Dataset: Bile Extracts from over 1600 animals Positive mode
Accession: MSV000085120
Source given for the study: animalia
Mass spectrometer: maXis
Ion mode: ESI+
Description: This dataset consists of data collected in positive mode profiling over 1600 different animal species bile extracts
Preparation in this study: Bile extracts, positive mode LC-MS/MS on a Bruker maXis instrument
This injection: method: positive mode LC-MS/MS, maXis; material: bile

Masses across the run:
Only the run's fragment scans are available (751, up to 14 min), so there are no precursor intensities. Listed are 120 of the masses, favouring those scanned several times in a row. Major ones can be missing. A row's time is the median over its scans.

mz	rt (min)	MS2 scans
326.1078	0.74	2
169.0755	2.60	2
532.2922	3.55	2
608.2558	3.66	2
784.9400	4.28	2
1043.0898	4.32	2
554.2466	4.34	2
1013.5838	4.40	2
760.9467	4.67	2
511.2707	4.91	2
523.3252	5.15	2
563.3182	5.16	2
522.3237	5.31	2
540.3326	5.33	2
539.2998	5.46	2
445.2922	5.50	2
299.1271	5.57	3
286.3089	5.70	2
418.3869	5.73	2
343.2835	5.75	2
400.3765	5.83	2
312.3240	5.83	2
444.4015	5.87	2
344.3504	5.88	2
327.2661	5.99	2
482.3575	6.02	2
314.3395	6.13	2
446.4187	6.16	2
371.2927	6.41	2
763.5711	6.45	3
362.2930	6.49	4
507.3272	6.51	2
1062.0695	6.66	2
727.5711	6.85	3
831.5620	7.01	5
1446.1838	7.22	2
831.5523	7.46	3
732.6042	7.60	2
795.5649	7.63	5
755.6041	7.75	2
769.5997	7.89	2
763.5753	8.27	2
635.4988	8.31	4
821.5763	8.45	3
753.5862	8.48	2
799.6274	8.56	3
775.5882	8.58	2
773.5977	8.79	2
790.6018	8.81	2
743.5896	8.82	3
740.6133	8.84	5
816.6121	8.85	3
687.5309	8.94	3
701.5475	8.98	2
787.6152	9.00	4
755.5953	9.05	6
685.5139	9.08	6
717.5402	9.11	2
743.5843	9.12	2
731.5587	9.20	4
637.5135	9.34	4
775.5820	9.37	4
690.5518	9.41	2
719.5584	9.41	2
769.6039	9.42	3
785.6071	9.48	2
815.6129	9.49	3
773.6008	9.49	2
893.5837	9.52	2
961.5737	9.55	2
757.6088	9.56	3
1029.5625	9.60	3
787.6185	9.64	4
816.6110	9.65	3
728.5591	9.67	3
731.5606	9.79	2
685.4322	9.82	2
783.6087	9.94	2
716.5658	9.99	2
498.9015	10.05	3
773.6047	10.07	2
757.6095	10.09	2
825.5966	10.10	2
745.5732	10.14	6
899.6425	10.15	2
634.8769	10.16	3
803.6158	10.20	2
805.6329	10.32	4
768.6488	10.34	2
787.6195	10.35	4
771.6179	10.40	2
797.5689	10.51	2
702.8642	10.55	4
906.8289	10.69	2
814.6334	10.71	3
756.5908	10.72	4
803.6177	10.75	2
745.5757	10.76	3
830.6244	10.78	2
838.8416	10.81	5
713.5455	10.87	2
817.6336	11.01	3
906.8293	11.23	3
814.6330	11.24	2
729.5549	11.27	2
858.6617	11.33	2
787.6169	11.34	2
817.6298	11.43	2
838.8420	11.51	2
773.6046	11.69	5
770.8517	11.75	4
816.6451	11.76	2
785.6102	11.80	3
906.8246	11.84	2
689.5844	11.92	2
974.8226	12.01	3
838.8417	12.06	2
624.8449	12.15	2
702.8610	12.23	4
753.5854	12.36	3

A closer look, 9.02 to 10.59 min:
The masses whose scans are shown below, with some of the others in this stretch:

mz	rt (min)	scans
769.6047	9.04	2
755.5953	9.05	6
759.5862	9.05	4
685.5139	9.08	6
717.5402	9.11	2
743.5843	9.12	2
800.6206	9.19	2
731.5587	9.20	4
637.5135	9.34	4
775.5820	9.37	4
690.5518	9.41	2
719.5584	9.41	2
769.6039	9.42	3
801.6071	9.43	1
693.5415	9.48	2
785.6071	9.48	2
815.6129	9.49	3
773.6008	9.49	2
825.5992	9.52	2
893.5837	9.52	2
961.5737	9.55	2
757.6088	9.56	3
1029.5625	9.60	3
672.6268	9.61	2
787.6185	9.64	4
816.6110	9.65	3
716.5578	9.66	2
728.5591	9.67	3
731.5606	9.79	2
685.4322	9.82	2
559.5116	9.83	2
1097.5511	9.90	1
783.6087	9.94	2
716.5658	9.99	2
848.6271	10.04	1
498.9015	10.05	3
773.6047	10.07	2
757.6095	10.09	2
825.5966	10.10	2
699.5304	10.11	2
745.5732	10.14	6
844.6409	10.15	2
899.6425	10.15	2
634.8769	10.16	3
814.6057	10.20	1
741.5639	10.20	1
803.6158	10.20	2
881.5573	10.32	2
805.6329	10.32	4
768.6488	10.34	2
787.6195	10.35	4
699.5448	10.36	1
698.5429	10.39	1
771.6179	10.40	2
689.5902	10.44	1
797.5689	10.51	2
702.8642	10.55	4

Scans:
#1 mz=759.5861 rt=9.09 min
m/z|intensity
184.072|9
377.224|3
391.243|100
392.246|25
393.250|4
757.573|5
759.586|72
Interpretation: Ranked ion formulas (unconfirmed): C43H84O8P+, score 0.28.

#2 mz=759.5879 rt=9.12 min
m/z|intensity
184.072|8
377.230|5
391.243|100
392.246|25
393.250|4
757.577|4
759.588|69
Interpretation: Ranked ion formulas (unconfirmed): C43H84O8P+, score 0.26.

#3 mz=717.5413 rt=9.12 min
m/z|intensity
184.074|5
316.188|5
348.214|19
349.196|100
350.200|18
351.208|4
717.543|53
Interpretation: C45H74NaO5+; most likely C45H74O5 as [M+Na]+. No structure assigned. Confidence 0.79.
Ranked candidates for C45H74O5 [M+Na]+: CCCCCC(O)C=CC1C(O)CC(O)C1CC=CCC(=O)OC1CCC2(C)C(=CCC3C2CCC2(C)C(C(C)CCCC(C)C)CCC32)C1: 45%; something else: 55%

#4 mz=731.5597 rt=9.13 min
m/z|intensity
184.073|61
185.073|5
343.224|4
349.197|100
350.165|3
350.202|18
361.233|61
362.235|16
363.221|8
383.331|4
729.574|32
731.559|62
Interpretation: Ranked ion formulas (unconfirmed): C41H80O8P+, score 0.22.

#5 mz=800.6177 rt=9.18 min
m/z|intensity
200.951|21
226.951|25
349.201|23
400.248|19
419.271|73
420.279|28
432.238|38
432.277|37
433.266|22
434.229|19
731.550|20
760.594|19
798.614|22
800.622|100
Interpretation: Ion formula probably C45H87NO8P+.
Peaks: 800.622: C45H87NO8P+ precursor; 731.550: C41H80O8P+ (loss of C4H7N); 349.201: C20H29O5+

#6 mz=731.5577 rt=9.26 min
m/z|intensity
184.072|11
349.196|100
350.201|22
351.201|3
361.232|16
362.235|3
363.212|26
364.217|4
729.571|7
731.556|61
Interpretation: Ranked ion formulas (unconfirmed): C41H80O8P+, score 0.39.

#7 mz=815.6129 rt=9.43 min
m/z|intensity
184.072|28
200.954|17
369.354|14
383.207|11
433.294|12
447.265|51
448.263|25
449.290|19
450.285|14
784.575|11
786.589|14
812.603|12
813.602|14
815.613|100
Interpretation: Losses from the precursor: CH5N to 784.575.

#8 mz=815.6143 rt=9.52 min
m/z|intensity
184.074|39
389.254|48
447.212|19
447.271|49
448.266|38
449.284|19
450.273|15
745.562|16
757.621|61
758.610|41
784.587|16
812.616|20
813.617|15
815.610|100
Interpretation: Ion formula probably C48H84N2O6P+. This scan alone may not settle the call. Confidence 0.63.
Peaks: 815.610: C48H84N2O6P+ precursor; 745.562: C44H78N2O5P+ (loss of C4H6O); 450.273: C25H41NO4P+

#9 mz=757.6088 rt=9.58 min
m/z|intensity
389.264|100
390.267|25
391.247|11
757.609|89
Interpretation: Ranked ion formulas (unconfirmed): C44H86O7P+, score 0.28.

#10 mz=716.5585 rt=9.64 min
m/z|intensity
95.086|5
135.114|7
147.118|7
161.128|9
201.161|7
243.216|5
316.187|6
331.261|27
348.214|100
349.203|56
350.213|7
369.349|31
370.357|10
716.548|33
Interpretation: Ranked ion formulas (unconfirmed): C42H74N3O6+, score 0.08.

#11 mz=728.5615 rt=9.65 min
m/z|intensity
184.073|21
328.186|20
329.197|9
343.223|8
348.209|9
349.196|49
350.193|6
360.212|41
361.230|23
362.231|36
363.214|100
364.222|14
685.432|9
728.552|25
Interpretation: Ranked ion formulas (unconfirmed): C41H79NO7P+, score 0.38.

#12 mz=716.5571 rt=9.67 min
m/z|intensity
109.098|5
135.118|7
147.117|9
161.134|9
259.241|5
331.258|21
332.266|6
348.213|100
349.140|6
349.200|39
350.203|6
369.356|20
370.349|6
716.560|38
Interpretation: Ranked ion formulas (unconfirmed): C40H79NO7P+, score 0.58. Top candidate: [M+H]+ of C40H78NO7P. If C40H79NO7P+: peaks explained: 370.349 C26H44N+, 259.241 C19H31+, 161.134 C12H17+, 147.117 C11H15+, 135.118 C10H15+.

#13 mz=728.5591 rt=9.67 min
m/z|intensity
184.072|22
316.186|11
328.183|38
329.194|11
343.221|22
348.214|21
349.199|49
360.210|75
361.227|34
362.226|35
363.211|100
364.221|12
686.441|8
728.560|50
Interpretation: Ranked ion formulas (unconfirmed): C41H79NO7P+, score 0.34.

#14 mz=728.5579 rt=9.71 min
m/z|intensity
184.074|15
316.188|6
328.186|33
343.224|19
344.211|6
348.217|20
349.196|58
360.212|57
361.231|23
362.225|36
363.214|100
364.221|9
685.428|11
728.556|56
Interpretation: Ion formula probably C41H79NO7P+. Another ion of the same compound would help confirm this. Confidence 0.50.
Peaks: 728.556: C41H79NO7P+ precursor; 348.217: C20H30NO4+

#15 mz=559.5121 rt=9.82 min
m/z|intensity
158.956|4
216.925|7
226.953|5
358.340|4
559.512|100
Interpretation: Reads as inorganic or metal-containing ion. This scan alone may not settle the call. Confidence 0.77.

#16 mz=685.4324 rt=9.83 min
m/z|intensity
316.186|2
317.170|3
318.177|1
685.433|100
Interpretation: Composition C42H63NaO4P+; not identified further. Another ion of the same compound would help confirm this.

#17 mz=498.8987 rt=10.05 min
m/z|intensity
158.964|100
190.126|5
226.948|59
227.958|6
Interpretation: Reads as salt cluster ion. Confidence 0.80.

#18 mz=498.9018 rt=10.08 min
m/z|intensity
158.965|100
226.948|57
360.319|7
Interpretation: Reads as salt cluster ion. This scan alone may not settle the call. Confidence 0.78.

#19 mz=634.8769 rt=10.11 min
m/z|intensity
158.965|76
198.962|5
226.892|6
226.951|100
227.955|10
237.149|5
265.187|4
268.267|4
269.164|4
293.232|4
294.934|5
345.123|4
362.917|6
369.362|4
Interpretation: Reads as salt cluster ion. Confidence 0.80.

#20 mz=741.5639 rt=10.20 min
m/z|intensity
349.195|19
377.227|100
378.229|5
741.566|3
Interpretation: Ranked ion formulas (unconfirmed): C41H77N2O9+, score 0.10.

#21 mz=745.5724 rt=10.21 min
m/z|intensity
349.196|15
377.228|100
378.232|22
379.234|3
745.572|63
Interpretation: Ranked ion formulas (unconfirmed): C42H82O8P+, score 0.32.

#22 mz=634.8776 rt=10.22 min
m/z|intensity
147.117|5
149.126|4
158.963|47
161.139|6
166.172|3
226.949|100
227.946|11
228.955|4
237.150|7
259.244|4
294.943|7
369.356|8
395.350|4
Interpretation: Reads as salt cluster ion. Confidence 0.80.

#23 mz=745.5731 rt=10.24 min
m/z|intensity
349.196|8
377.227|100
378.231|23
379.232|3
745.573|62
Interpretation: Ranked ion formulas (unconfirmed): C42H82O8P+, score 0.18.

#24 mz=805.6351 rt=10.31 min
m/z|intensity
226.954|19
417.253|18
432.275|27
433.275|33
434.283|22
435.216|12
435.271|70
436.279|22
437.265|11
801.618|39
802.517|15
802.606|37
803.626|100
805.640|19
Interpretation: Ion formula probably C44H90N2O8P+. Another ion of the same compound would help confirm this.

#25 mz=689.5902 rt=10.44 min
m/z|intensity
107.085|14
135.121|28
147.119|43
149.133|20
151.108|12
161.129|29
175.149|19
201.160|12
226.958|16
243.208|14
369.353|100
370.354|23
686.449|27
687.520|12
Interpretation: Ion formula probably C47H77O3+. Much of the strong signal is not assigned to this ion.

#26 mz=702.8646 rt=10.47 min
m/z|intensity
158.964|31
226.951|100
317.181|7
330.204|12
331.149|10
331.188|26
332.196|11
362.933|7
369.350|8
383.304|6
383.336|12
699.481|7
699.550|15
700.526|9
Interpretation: Reads as salt cluster ion. This scan alone may not settle the call. Confidence 0.61.

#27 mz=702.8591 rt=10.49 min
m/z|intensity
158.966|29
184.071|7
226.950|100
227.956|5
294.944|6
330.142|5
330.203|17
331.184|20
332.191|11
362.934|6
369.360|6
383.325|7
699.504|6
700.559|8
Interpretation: Reads as salt cluster ion. This scan alone may not settle the call. Confidence 0.77.

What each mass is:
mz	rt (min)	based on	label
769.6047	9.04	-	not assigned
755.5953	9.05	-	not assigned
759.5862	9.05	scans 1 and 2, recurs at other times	not assigned (perhaps background, or a peak's tail)
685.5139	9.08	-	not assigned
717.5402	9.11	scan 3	probably C45H74O5 [M+Na]+
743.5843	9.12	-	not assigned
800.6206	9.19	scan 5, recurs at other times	tentatively C45H87NO8P+ (perhaps background, or a peak's tail)
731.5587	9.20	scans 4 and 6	not assigned
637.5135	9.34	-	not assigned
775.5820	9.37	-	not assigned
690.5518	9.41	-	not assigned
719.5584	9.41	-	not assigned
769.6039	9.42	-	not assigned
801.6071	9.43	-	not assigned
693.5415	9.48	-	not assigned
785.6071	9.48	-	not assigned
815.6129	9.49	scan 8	tentatively C48H84N2O6P+
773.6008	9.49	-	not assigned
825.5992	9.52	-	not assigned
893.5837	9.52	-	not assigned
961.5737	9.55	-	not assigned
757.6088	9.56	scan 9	not assigned
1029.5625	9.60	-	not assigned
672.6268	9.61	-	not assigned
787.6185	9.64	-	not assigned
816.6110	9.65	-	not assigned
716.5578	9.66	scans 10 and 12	not assigned
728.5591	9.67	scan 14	tentatively C41H79NO7P+
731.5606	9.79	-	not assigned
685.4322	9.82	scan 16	probably C42H63NaO4P+
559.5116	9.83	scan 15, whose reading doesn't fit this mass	not assigned
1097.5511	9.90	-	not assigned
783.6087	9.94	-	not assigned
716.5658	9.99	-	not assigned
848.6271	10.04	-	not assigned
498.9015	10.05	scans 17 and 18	probably a salt cluster ion
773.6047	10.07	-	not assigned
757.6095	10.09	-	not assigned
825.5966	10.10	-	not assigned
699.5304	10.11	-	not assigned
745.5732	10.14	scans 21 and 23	not assigned
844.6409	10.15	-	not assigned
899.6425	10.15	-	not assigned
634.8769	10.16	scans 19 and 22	probably a salt cluster ion
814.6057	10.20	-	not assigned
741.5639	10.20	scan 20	not assigned
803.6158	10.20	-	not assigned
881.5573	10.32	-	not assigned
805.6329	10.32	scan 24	tentatively C44H90N2O8P+
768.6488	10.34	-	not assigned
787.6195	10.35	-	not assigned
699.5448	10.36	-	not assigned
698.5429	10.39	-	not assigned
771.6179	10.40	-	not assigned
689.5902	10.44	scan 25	tentatively C47H77O3+ (the spectrum may be mixed)
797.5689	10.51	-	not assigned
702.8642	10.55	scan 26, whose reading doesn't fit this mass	not assigned